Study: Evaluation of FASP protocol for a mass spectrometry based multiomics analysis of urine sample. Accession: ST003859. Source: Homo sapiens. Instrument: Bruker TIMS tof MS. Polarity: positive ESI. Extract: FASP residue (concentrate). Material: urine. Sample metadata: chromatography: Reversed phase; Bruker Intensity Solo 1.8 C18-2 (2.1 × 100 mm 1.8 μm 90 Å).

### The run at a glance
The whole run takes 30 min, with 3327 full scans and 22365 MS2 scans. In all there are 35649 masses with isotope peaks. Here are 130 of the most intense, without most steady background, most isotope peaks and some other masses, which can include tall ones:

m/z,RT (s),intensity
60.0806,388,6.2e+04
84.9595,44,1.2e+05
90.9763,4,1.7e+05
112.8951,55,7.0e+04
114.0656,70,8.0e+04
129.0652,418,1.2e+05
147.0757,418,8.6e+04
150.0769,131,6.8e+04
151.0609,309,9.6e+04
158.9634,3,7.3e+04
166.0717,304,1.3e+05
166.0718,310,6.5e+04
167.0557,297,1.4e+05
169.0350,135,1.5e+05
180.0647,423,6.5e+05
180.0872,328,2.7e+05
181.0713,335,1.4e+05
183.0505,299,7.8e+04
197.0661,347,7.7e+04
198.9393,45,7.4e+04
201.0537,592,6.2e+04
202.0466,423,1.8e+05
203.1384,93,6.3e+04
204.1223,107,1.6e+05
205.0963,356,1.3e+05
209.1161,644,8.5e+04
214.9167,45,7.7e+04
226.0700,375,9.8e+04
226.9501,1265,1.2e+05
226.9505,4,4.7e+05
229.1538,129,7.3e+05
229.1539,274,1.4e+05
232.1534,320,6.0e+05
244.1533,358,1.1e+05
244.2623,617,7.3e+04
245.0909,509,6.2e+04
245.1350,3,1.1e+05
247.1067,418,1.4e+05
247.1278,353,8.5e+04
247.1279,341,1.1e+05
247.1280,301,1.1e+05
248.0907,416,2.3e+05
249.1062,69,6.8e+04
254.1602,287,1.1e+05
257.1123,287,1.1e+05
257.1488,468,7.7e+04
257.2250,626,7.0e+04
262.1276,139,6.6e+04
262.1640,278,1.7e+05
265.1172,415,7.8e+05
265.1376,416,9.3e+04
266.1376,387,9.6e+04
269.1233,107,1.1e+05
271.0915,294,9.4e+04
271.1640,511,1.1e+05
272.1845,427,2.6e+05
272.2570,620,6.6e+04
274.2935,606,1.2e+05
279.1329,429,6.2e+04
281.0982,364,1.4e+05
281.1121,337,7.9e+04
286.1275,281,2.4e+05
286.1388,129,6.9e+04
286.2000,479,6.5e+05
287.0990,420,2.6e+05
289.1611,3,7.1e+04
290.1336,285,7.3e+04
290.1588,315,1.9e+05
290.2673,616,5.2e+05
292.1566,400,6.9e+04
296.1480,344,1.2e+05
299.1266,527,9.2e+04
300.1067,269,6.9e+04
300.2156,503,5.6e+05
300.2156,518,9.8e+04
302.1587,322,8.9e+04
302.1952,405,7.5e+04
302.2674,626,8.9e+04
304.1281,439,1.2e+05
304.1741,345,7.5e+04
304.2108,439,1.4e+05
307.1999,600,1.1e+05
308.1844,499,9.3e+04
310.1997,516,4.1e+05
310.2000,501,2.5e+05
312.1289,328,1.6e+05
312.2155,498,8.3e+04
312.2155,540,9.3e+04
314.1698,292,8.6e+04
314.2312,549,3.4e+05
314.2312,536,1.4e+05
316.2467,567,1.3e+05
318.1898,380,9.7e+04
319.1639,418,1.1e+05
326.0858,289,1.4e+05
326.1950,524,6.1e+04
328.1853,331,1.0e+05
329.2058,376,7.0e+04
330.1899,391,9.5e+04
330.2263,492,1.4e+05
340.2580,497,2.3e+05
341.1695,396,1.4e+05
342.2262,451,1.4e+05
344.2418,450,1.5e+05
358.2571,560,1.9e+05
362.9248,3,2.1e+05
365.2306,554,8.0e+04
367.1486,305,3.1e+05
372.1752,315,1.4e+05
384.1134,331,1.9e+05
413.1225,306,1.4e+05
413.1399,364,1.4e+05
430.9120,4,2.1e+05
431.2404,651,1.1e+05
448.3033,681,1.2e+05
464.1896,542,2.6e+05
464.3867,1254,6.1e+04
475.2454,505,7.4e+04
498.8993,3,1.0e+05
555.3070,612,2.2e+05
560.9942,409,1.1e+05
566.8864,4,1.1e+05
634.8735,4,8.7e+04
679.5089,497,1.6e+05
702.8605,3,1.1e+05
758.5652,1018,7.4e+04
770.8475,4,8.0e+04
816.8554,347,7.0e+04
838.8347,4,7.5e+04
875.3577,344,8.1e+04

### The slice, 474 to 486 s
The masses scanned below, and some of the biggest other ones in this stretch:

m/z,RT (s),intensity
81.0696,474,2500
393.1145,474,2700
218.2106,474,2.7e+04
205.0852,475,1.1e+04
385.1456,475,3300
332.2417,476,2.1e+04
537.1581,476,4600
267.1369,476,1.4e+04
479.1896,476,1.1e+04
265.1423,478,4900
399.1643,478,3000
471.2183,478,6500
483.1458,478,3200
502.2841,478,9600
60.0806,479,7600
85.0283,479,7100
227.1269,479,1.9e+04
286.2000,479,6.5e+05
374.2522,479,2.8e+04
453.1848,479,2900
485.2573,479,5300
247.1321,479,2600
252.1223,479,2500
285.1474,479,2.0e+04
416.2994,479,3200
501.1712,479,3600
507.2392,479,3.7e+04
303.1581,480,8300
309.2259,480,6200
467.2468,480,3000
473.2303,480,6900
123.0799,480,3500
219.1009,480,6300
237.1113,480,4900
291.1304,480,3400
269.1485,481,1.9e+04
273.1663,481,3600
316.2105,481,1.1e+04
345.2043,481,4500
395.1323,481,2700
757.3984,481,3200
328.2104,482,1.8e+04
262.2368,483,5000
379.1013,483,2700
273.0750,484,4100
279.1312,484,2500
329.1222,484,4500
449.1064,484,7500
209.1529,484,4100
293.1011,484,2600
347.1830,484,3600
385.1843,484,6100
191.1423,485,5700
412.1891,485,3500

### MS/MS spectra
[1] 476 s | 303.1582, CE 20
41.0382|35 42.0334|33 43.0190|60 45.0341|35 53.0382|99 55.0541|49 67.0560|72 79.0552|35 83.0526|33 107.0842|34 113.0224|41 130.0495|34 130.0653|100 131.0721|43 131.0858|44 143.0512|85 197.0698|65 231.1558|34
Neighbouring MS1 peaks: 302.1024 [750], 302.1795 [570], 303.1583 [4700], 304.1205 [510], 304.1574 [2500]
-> Small ions: 113.0224 C5H5O3+, 55.0541 C4H7+, 53.0382 C4H5+, 42.0334 C2H4N+, 41.0382 C3H5+.

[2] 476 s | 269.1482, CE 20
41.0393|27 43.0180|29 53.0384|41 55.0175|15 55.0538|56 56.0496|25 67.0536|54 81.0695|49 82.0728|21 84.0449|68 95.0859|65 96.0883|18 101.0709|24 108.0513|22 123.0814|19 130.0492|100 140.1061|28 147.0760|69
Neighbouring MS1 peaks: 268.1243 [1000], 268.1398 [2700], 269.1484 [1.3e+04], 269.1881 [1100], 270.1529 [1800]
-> Ion C13H21N2O4+, likely [M+H]+ of C13H20N2O4; structure open. Estimated probability 0.93. Class: Carboxylic acids and derivatives.

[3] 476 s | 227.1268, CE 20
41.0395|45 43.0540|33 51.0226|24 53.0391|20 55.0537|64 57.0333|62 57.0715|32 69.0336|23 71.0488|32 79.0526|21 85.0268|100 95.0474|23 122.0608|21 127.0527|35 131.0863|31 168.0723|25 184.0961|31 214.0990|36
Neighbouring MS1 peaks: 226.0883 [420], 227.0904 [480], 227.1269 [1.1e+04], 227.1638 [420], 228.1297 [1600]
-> Assigned ions: 127.0527 C10H7+, 57.0333 C3H5O+, 55.0537 C4H7+. Ion formula probably C12H19O4+.

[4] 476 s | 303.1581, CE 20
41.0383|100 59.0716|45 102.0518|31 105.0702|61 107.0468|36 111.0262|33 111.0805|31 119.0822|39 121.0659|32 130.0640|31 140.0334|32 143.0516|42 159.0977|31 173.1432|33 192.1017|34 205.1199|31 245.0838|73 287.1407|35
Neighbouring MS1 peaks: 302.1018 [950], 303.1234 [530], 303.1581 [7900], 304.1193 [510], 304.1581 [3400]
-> Small ions: 130.0640 C9H8N+, 111.0805 C7H11O+, 41.0383 C3H5+. Commonly read as 130.0640 (indole methylene), though other structures fit.

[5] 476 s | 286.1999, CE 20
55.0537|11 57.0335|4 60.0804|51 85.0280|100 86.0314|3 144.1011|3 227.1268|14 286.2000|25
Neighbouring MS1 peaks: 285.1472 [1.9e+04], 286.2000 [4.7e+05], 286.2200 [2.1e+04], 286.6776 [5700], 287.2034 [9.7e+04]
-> Composition C15H28NO4+; not identified further. Estimated probability 1.00. Class: Fatty Acyls.

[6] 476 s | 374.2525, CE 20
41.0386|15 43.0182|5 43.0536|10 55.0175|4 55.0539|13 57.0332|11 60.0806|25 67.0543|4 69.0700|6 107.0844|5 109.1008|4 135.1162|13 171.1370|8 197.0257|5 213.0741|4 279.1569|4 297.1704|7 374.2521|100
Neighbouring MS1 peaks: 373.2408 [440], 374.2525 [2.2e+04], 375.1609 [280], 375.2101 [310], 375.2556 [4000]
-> Ion formula probably C19H36NO6+. A better scan would help confirm this. Estimated probability 0.78.

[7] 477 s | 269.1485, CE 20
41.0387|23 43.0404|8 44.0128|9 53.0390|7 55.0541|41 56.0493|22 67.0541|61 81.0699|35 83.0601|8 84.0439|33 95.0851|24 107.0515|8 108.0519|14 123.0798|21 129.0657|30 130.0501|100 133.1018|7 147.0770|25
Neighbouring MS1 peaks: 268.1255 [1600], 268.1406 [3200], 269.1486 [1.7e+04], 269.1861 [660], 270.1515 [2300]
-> Fragment formulas: 130.0501 C5H8NO3+, 67.0541 C5H7+. Ion C13H21N2O4+, likely [M+H]+ of C13H20N2O4; structure open. Estimated probability 0.95. Class: Carboxylic acids and derivatives.

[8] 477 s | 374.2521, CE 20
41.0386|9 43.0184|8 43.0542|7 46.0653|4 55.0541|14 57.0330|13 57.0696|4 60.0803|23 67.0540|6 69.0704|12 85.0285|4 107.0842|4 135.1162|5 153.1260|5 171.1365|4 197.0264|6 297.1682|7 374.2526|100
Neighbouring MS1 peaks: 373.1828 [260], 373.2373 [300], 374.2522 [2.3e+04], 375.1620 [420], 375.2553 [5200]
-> Ion formula probably C19H36NO6+. Estimated probability 0.62.
Structure candidates for C19H35NO6 [M+H]+, most likely first:
  Dodecanedioylcarnitine, C[N+](C)(C)C(CCC(=O)[O-])OC(=O)CCCCCCCCCCC(=O)O: 0.17
  not listed: 0.83

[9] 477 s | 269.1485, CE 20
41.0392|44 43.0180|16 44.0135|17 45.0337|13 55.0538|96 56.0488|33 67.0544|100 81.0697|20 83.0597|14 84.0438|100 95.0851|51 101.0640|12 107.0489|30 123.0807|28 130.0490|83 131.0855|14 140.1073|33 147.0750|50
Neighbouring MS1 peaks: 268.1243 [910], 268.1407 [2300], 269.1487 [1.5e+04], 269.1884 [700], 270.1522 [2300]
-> Ion C13H21N2O4+, likely [M+H]+ of C13H20N2O4; structure open. Estimated probability 0.94. Class: Carboxylic acids and derivatives.

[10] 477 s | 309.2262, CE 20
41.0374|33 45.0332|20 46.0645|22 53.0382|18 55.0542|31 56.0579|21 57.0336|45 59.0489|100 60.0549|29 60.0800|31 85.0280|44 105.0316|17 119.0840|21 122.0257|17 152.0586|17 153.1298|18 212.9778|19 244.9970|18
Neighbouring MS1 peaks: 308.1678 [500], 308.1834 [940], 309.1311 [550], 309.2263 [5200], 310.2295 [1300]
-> Small ions: 85.0280 C4H5O2+, 60.0800 C3H10N+, 59.0489 C3H7O+, 57.0336 C3H5O+, 55.0542 C4H7+. Commonly read as 85.0280 (the acylcarnitine marker), though other structures fit.

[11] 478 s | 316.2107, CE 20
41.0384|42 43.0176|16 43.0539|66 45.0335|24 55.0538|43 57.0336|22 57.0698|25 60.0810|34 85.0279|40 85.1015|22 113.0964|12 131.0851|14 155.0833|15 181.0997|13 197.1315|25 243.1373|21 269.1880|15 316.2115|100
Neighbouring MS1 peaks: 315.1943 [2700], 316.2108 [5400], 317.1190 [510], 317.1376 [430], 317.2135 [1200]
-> acylcarnitine; CAR 9:1;O; C16H29NO5; [M+H]+.

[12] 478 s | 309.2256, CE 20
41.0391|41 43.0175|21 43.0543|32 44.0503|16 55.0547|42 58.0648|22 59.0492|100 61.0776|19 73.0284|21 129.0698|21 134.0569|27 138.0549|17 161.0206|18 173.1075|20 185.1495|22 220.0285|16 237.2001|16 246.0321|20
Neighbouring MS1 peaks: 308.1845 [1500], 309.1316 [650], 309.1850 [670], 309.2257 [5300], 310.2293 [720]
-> Small ions: 73.0284 C3H5O2+, 59.0492 C3H7O+, 58.0648 C3H8N+, 43.0543 C3H7+, 43.0175 C2H3O+.

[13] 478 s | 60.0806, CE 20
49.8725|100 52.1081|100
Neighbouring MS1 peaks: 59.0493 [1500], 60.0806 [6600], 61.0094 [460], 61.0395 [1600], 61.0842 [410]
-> Composition C3H10N+; not identified further. Possibly formed in the source. Some main peaks are unassigned, so the spectrum may be mixed.

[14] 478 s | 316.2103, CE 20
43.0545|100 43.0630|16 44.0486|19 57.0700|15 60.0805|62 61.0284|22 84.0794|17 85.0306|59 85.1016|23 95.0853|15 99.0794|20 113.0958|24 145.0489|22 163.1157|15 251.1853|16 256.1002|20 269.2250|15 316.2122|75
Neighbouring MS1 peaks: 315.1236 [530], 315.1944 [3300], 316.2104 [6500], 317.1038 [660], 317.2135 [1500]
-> Ion formula probably C16H30NO5+. Estimated probability 0.68.

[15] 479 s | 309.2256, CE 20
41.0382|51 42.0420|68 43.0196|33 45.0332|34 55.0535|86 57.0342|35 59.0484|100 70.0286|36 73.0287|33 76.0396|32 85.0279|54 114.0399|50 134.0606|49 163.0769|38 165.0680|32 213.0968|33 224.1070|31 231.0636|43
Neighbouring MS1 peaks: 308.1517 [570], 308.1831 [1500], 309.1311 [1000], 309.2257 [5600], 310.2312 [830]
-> Peaks explained: 85.0279 C4H5O2+, 59.0484 C3H7O+, 55.0535 C4H7+, 41.0382 C3H5+. Ion formula probably C15H33O6+. Some main peaks are unassigned, so the spectrum may be mixed.

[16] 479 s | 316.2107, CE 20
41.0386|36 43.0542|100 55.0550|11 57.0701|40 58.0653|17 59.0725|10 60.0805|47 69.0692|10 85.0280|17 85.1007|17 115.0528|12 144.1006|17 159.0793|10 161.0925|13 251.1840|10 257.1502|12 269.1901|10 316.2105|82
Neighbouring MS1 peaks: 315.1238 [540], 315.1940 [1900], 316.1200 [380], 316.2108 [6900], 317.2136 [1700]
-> Ion formula probably C16H30NO5+. A better scan would help confirm this. Estimated probability 0.78.

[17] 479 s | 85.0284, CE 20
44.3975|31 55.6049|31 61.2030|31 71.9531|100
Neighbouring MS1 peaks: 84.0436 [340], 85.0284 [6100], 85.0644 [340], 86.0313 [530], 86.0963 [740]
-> Composition C4H5O2+; not identified further. Possibly formed in the source. Some main peaks are unassigned, so the spectrum may be mixed.

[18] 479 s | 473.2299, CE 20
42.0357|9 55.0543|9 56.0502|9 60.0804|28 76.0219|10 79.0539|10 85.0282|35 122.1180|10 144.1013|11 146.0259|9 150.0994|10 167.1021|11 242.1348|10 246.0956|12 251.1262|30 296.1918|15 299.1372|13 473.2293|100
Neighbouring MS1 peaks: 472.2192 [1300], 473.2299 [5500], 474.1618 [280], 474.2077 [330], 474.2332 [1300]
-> Small ions: 144.1013 C7H14NO2+, 85.0282 C4H5O2+, 79.0539 C6H7+, 60.0804 C3H10N+, 55.0543 C4H7+. Commonly read as 85.0282 (the acylcarnitine marker), though other structures fit.

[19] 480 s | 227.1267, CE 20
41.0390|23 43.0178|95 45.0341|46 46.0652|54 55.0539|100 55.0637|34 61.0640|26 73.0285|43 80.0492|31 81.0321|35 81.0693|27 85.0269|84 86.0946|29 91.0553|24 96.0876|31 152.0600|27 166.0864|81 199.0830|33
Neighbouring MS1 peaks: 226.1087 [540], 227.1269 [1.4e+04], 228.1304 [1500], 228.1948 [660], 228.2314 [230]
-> Comes out with scan 5, whose fragments include this mass, so it may be a piece broken off in the ion source. Without that clue: Precursor loses C6H10O4 to 81.0693. Small ions: 80.0492 C5H6N+, 73.0285 C3H5O2+, 55.0539 C4H7+, 46.0652 C2H8N+, 43.0178 C2H3O+.

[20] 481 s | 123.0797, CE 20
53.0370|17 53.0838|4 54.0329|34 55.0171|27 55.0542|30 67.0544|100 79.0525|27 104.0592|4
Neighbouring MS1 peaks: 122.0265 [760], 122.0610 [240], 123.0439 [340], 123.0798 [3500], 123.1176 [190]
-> Appears at about the same time as scan 7, whose fragments include this mass, so it may be a piece broken off in the ion source. From this scan alone: Fragment formulas: 67.0544 C5H7+, 55.0542 C4H7+, 55.0171 C3H3O+. Composition C8H11O+; not identified further. Possibly formed in the source. Estimated probability 0.95.

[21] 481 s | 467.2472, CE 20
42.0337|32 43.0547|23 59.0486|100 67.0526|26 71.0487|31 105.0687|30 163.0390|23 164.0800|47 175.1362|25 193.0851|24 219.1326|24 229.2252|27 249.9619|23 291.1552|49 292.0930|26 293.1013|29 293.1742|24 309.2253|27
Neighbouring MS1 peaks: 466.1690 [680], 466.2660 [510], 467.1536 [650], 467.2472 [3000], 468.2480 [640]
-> Small ions: 71.0487 C4H7O+, 59.0486 C3H7O+, 42.0337 C2H4N+.

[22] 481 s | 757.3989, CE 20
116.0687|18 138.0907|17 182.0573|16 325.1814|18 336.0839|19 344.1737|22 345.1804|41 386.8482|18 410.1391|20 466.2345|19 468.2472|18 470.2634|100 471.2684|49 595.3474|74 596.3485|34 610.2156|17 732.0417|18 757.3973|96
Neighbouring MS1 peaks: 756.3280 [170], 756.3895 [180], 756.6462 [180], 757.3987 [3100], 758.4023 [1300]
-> Precursor loses C6H10O5 to 595.3474. Small ions: 138.0907 C8H12NO+.

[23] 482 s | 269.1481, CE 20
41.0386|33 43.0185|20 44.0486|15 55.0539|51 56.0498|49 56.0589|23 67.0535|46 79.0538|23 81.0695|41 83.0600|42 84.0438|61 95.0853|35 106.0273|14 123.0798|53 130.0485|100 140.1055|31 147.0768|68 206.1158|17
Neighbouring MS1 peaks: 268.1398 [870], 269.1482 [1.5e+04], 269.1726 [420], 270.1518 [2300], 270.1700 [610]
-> Precursor loses C5H7NO3 to 140.1055. Fragments: 147.0768 C5H11N2O3+, 130.0485 C5H8NO3+. Ion C13H21N2O4+, likely [M+H]+ of C13H20N2O4; structure open. Estimated probability 0.85. Class: Carboxylic acids and derivatives.

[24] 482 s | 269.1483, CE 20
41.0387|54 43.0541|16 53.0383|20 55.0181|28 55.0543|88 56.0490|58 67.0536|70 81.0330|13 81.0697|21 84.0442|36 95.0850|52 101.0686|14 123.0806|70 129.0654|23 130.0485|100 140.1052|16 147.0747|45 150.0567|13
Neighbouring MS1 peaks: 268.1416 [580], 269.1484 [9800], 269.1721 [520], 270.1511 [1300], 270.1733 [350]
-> Ion C13H21N2O4+, likely [M+H]+ of C13H20N2O4; structure open. Estimated probability 0.95. Class: Carboxylic acids and derivatives.

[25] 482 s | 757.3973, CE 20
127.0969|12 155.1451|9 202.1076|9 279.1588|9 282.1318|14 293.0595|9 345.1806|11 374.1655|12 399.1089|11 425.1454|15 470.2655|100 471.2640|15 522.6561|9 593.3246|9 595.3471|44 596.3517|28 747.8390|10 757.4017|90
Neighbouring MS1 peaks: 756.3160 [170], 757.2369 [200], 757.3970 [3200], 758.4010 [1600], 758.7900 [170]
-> Precursor loses C6H10O5 to 595.3471. Small ions: 127.0969 C5H11N4+.

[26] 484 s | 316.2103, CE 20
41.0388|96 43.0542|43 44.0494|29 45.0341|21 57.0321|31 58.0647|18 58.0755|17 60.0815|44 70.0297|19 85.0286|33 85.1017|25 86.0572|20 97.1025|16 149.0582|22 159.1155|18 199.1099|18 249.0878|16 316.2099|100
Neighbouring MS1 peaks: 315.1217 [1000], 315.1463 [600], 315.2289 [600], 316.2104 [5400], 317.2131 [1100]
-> Ion formula probably C16H30NO5+. Estimated probability 0.54.

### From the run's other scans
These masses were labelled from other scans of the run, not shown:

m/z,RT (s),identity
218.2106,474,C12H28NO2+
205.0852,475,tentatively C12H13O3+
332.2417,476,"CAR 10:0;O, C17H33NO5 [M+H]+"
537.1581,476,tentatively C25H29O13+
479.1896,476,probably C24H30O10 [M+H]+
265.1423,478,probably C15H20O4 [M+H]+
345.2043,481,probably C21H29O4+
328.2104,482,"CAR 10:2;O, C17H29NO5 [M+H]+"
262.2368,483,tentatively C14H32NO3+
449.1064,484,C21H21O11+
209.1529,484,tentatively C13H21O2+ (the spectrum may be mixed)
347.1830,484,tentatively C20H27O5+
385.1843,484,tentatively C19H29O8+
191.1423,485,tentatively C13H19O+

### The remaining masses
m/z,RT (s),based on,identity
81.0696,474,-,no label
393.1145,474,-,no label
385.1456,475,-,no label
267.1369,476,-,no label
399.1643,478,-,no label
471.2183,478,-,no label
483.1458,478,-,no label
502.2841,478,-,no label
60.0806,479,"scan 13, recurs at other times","probably C3H10N+ (the spectrum may be mixed) (perhaps background, or a peak's tail)"
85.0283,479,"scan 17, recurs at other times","probably C4H5O2+ (the spectrum may be mixed) (perhaps background, or a peak's tail)"
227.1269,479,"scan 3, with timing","C12H19O4+, probably an in-source fragment of the molecule that gives 286.2000 (C15H28NO4+)"
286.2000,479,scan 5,C15H28NO4+
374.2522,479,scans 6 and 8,tentatively C19H36NO6+
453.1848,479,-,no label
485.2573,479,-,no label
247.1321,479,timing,probably [M+H-H2O]+ of the molecule that gives 265.1423 (C15H20O4)
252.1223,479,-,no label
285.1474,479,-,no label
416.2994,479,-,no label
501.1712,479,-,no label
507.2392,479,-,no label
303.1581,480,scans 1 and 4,no label
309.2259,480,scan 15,tentatively C15H33O6+ (the spectrum may be mixed)
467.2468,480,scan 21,no label
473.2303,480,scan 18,no label
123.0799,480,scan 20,C8H11O+
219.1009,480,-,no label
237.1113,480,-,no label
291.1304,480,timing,probably [M+Na]+ of the molecule that gives 269.1485 (C13H20N2O4)
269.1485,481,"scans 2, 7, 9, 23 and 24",probably C13H20N2O4 [M+H]+
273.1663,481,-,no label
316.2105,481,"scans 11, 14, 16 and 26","CAR 9:1;O, C16H29NO5 [M+H]+"
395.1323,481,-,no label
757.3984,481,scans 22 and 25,no label
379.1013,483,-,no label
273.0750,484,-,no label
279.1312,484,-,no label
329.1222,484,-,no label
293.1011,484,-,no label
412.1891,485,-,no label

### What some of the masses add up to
- At 478 s, 2 masses probably come from one molecule, C15H20O4: 265.1423 [M+H]+ and 247.1321 [M+H-H2O]+.
- At 481 s, 2 masses probably come from one molecule, C13H20N2O4: 269.1485 [M+H]+ and 291.1304 [M+Na]+.